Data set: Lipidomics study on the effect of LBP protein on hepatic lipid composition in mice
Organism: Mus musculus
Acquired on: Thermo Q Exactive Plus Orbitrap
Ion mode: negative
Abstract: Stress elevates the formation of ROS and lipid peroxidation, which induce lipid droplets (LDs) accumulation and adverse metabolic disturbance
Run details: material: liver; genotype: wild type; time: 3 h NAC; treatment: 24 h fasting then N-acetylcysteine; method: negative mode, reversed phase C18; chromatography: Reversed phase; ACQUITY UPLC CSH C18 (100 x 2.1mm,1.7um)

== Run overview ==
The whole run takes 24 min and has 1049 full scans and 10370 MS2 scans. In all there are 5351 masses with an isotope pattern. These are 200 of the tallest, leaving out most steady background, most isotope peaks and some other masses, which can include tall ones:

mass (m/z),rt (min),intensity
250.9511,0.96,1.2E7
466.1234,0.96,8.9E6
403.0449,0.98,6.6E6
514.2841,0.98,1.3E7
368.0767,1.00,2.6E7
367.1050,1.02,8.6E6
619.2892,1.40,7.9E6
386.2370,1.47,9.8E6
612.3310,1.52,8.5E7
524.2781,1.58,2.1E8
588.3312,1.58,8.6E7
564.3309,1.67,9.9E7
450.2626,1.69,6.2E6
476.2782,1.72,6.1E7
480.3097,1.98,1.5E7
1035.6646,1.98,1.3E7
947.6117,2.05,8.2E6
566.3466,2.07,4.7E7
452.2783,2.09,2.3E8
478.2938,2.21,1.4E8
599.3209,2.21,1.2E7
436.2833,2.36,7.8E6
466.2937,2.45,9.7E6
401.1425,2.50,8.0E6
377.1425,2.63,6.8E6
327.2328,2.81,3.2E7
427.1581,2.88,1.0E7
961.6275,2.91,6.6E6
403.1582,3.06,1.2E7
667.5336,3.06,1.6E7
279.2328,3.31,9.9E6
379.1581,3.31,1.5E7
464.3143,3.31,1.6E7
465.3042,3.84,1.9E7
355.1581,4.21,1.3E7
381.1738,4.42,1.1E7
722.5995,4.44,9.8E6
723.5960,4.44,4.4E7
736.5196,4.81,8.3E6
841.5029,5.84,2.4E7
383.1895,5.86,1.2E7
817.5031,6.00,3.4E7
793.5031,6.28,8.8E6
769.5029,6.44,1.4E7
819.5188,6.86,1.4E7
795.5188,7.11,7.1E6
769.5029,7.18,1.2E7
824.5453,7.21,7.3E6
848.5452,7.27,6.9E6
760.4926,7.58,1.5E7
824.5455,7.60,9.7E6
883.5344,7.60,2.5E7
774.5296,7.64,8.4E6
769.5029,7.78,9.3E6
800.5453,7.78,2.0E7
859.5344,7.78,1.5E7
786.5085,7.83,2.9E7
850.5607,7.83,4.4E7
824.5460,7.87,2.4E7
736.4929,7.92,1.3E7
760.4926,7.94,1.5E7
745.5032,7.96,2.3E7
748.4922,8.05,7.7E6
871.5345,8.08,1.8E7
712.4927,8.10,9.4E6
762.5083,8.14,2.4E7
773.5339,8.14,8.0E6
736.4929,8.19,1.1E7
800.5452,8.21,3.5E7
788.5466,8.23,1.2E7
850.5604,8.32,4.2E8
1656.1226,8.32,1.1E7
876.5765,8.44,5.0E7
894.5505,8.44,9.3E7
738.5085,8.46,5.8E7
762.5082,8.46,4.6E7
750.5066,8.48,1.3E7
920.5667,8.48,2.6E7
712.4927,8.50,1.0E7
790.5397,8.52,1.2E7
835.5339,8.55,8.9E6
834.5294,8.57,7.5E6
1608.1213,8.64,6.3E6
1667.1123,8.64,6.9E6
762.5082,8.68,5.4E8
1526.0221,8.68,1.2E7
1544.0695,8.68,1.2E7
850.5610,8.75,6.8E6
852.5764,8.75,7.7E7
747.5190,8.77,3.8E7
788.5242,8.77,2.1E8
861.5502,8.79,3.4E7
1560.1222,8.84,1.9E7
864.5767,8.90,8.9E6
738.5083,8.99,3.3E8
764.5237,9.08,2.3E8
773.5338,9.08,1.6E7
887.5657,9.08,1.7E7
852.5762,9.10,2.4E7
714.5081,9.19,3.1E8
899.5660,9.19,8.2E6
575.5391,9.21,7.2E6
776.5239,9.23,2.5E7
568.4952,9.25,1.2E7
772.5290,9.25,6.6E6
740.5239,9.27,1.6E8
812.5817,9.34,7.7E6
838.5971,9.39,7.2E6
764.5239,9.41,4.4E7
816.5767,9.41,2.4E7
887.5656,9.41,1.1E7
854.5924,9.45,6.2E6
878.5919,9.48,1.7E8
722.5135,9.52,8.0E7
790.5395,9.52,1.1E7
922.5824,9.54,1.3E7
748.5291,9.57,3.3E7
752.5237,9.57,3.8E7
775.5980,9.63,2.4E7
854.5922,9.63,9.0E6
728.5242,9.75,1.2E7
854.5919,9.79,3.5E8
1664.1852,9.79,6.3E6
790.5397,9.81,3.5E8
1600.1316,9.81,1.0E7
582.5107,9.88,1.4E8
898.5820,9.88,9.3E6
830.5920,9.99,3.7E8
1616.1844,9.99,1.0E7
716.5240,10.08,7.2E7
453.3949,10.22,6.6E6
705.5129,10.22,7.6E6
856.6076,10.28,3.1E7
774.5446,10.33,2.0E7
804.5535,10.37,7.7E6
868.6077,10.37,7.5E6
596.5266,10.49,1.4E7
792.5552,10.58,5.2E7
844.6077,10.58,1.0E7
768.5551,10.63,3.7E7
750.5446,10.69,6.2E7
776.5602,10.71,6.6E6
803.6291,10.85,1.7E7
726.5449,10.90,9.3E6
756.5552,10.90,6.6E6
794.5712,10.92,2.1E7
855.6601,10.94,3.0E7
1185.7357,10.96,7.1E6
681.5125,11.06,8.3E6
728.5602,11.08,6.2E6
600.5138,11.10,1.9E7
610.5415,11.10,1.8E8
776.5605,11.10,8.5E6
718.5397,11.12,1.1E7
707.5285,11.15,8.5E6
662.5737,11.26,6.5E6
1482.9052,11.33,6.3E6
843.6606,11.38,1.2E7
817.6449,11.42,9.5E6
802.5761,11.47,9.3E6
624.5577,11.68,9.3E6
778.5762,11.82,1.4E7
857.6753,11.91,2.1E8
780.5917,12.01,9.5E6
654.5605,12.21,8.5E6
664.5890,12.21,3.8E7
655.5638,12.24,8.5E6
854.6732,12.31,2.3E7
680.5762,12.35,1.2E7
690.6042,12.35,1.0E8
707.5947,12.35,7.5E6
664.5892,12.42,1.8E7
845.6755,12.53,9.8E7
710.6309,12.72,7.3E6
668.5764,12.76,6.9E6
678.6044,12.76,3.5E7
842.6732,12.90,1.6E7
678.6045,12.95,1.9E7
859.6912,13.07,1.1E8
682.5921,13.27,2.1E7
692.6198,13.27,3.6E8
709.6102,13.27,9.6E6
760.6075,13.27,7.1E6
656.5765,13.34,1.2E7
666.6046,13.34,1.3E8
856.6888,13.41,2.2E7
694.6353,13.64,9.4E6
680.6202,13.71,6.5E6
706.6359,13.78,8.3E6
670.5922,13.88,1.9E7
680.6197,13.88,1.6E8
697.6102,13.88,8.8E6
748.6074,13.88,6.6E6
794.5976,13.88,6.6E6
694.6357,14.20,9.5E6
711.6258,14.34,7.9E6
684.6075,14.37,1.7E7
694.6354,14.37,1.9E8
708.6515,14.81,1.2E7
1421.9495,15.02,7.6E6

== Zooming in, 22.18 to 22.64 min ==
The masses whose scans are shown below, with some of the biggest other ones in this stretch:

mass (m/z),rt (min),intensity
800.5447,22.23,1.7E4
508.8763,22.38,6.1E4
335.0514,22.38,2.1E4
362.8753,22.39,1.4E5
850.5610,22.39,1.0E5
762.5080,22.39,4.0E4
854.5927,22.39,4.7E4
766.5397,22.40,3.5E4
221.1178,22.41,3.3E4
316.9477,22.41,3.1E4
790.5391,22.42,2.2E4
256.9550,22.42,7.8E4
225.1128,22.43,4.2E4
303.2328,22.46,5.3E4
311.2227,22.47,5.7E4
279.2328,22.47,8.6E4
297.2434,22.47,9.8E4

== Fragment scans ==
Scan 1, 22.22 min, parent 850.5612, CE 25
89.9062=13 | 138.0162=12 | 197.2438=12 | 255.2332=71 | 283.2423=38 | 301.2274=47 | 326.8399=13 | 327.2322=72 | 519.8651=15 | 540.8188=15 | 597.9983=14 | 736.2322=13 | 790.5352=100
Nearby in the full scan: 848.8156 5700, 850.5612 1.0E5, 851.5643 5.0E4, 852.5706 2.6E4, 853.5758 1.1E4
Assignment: Lipid: PC 16:0_22:6 (C46H80NO8P, [M+HCOO]-).
Fragment ions:
- 255.2332 = C16H31O2-
- 283.2423 = C21H31-
- 327.2322 = C22H31O2-

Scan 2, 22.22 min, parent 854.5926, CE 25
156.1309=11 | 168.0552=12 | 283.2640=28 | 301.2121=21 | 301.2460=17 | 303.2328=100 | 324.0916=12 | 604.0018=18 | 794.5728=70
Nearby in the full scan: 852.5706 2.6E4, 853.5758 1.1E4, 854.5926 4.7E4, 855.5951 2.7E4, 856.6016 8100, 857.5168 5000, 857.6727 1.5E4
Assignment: Fragments are those of a phosphatidylcholine. Mass fits PC 18:0_20:4, C46H84NO8P, as [M+HCOO]-.
Fragment ions:
- 283.2640 = C18H35O2-
- 303.2328 = C20H31O2-
- 324.0916 = C19H17O3P-•

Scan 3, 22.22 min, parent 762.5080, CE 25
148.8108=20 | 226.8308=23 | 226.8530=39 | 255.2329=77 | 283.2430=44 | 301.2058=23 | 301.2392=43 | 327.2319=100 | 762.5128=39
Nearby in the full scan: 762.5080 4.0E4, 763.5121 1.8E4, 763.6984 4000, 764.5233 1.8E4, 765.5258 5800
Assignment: Ion C43H73NO8P-, likely [M-H]- of C43H74NO8P; structure open. Confidence 0.94.
Fragment ions:
- 255.2329 = C16H31O2-
- 283.2430 = C21H31-
- 327.2319 = C22H31O2-
- 762.5128 = precursor

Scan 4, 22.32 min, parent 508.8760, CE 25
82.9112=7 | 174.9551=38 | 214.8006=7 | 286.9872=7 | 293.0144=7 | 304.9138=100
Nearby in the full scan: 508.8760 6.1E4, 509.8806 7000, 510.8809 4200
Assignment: Reads as inorganic or metal-containing ion. Confidence 0.65.

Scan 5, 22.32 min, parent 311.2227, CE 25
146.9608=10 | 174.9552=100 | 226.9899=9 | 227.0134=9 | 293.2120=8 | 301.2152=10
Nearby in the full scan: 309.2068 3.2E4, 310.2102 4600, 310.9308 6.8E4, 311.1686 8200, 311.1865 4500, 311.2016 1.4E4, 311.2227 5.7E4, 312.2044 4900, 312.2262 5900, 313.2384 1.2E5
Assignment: Tentative composition C18H31O4-. Much of the strong signal is not assigned to this ion. The spectrum may be mixed.

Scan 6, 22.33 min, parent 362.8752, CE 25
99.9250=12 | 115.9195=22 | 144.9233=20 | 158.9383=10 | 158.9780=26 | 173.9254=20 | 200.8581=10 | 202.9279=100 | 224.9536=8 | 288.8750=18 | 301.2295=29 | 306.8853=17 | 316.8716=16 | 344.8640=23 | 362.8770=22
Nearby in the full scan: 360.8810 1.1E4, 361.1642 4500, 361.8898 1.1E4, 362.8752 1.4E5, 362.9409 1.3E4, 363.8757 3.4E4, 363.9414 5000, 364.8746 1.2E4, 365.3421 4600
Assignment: Reads as inorganic or metal-containing ion. Confidence 0.80.

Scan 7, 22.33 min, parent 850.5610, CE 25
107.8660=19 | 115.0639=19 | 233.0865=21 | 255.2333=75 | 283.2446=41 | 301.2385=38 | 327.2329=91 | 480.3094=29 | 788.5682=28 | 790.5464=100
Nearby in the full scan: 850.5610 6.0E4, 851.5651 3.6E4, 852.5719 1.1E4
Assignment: Ion formula C47H81NO10P-; adduct and structure open. Confidence 1.00.
Fragment ions:
- 255.2333 = C16H31O2-
- 301.2385 = C17H33O4-
- 327.2329 = C22H31O2-
- 480.3094 = C23H47NO7P-

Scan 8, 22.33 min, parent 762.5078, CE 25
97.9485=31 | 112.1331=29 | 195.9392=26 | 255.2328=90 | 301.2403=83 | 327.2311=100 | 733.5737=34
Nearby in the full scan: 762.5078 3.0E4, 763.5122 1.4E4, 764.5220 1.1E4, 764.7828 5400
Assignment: Tentatively the lipid PE 38:6 (C43H74NO8P, [M-H]-). Confidence 0.51.
Fragment ions:
- 255.2328 = C16H31O2-
- 301.2403 = C20H31NO-•
- 327.2311 = C15H36O5P-

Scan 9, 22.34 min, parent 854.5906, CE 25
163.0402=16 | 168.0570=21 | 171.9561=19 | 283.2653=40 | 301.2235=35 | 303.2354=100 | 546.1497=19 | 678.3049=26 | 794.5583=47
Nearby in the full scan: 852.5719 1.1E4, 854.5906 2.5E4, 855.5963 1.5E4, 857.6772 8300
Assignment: Ion formula C47H85NO10P-; adduct and structure open. This scan alone may not settle the call.

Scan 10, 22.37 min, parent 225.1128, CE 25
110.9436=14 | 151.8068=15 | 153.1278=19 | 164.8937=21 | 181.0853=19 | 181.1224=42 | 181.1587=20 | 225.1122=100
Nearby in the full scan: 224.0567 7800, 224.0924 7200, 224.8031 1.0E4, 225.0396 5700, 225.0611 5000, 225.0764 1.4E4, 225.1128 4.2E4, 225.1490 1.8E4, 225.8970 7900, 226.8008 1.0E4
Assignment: Tentative composition C12H17O4-. The spectrum may be mixed.

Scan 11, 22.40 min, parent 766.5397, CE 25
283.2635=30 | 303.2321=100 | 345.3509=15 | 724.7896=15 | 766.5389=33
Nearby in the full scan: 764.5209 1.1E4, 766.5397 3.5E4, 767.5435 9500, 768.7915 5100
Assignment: [M-H]- of PE 38:4, C43H78NO8P. Confidence 0.93.
Fragment ions:
- 283.2635 = C18H35O2-
- 303.2321 = C20H31O2-
- 766.5389 = precursor

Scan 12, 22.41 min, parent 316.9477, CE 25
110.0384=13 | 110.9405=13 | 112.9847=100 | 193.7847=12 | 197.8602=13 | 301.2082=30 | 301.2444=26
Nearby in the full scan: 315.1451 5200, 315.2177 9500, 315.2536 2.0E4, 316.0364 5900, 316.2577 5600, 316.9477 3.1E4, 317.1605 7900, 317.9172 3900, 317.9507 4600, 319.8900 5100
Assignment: Reads as inorganic or metal-containing ion. This scan alone may not settle the call. Confidence 0.78.

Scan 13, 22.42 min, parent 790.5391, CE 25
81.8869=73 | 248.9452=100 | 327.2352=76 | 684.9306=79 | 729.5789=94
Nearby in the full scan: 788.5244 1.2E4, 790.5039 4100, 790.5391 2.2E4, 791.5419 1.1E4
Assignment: Ion formula C45H77NO8P-; adduct and structure open. This scan alone may not settle the call. Much of the strong signal is not assigned to this ion.

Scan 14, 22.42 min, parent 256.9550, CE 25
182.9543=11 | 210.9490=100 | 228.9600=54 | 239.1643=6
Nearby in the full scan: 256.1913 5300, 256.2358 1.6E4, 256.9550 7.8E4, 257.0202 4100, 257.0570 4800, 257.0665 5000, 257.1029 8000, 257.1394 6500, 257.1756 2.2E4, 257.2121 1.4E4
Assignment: Reads as inorganic or metal-containing ion. Confidence 0.80.

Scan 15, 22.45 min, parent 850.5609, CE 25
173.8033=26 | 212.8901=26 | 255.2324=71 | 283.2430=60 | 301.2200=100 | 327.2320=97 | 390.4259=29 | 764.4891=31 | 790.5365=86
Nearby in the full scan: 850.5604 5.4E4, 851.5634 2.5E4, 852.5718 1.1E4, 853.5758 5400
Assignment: [M+HCOO]- of PC 16:0_22:6, C46H80NO8P (rule-based lipid annotation).
Fragment ions:
- 255.2324 = C16H31O2-
- 283.2430 = C21H31-
- 327.2320 = C22H31O2-
- 790.5365 = C45H77NO8P- (loss of C2H4O2)

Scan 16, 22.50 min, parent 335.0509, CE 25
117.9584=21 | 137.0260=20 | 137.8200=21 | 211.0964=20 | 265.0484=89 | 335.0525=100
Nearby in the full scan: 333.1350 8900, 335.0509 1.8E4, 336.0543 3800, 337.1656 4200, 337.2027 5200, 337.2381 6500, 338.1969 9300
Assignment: Tentative composition C15H9F6O2-. Confidence 0.52.
Fragment ions:
- 265.0484 = C14H8F3O2- (loss of CHF3)
- 335.0525 = precursor
Structure candidates for C15H10F6O2 [M-H]-, most likely first:
- Bisphenol AF, Oc1ccc(C(c2ccc(O)cc2)(C(F)(F)F)C(F)(F)F)cc1: 48%
- none of these: 52%

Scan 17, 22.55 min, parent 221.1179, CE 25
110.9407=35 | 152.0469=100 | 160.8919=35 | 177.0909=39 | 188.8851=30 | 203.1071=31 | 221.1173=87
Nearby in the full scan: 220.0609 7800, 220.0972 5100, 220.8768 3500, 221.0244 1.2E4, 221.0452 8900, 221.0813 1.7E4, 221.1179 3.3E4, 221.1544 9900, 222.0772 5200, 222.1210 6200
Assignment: Tentative composition C13H17O3-. The spectrum may be mixed.

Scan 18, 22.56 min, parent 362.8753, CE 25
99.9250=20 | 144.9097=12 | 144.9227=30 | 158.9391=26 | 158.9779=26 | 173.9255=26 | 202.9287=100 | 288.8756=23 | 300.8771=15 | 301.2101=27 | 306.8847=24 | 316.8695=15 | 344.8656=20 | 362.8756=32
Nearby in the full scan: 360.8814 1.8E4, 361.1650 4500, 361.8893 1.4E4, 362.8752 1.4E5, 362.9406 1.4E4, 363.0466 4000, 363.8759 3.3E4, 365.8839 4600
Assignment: Reads as inorganic or metal-containing ion. Confidence 0.80.

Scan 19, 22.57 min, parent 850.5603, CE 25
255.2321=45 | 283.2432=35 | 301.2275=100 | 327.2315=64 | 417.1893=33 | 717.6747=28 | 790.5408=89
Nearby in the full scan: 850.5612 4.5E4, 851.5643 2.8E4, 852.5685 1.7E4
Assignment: The fragments point to phosphatidylcholine: PC 16:0_22:6, C46H80NO8P, [M+HCOO]-. Double-bond positions are not determined.
Fragment ions:
- 255.2321 = C16H31O2-
- 283.2432 = C21H31-
- 417.1893 = C16H34O10P-
- 790.5408 = C45H77NO8P- (loss of C2H4O2)

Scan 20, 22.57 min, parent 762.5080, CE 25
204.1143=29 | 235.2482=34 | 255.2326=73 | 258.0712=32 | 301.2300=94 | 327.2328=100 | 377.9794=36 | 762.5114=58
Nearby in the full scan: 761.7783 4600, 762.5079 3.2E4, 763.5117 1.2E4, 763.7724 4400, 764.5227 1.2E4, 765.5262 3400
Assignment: Ion C43H73NO8P-, likely [M-H]- of C43H74NO8P; structure open. Confidence 0.92.
Fragment ions:
- 255.2326 = C16H31O2-
- 327.2328 = C22H31O2-
- 762.5114 = precursor

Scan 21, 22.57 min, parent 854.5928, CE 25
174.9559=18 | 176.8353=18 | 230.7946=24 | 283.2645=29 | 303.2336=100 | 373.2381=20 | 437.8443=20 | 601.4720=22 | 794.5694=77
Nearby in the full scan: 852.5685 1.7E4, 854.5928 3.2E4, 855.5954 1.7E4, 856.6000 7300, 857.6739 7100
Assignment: [M+HCOO]- of PC 18:0_20:4, C46H84NO8P (rule-based lipid annotation). Chain lengths come from the fragments; sn-positions and double-bond positions are open.
Fragment ions:
- 283.2645 = C18H35O2-
- 303.2336 = C20H31O2-
- 373.2381 = C23H33O4-
- 601.4720 = C37H63NO5-•
- 794.5694 = C45H81NO8P- (loss of C2H4O2)

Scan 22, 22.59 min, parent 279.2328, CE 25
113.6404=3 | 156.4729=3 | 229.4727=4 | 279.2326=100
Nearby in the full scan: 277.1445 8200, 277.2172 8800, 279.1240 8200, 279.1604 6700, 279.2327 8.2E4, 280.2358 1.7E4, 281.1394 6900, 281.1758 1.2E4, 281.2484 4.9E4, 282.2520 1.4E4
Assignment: Ion formula C18H31O2-; adduct and structure open. May be an in-source fragment.

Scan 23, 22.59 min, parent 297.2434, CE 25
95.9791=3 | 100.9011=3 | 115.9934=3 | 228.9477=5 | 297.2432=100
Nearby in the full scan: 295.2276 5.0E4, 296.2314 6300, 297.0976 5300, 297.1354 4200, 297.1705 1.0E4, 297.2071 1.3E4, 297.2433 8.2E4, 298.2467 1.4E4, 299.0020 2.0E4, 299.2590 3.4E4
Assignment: Tentative composition C18H33O3-. This scan alone may not settle the call.

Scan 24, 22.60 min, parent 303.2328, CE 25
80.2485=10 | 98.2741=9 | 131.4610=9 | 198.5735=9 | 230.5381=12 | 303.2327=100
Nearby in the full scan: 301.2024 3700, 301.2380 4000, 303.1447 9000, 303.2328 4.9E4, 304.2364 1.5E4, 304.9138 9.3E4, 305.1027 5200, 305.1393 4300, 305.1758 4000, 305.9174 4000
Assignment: Ion formula C20H31O2-; adduct and structure open. This scan alone may not settle the call.

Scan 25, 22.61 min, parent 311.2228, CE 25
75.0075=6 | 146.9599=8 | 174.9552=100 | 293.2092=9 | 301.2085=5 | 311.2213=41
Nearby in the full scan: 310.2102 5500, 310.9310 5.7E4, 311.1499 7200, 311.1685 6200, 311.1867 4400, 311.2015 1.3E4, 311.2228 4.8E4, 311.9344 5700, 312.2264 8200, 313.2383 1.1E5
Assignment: Tentative composition C18H31O4-. This scan alone may not settle the call. Much of the strong signal is not assigned to this ion. The spectrum may be mixed.

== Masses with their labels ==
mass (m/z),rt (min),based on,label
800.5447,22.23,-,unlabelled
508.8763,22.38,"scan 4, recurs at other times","probably an inorganic or metal-containing ion (perhaps background, or a peak's tail)"
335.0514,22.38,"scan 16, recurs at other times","tentatively C15H9F6O2- (perhaps background, or a peak's tail)"
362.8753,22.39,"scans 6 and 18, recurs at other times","probably an inorganic or metal-containing ion (perhaps background, or a peak's tail)"
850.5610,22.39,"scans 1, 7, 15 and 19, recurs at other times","PC 16:0_22:6, C46H80NO8P [M+HCOO]- (perhaps background, or a peak's tail)"
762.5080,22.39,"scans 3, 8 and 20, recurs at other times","tentatively PE 38:6, C43H74NO8P [M-H]- (perhaps background, or a peak's tail)"
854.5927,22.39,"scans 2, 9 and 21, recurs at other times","PC 18:0_20:4, C46H84NO8P [M+HCOO]- (perhaps background, or a peak's tail)"
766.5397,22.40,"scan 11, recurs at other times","PE 38:4, C43H78NO8P [M-H]- (perhaps background, or a peak's tail)"
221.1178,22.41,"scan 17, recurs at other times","tentatively C13H17O3- (the spectrum may be mixed) (perhaps background, or a peak's tail)"
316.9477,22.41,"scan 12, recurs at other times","probably an inorganic or metal-containing ion (perhaps background, or a peak's tail)"
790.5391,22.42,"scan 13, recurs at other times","probably C45H77NO8P- (the spectrum may be mixed) (perhaps background, or a peak's tail)"
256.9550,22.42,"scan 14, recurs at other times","probably an inorganic or metal-containing ion (perhaps background, or a peak's tail)"
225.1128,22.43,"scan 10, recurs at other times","tentatively C12H17O4- (the spectrum may be mixed) (perhaps background, or a peak's tail)"
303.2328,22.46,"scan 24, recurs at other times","probably C20H31O2- (perhaps background, or a peak's tail)"
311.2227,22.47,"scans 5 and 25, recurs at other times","tentatively C18H31O4- (the spectrum may be mixed) (perhaps background, or a peak's tail)"
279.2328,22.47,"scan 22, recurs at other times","probably C18H31O2- (perhaps background, or a peak's tail)"
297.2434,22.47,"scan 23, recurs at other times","tentatively C18H33O3- (perhaps background, or a peak's tail)"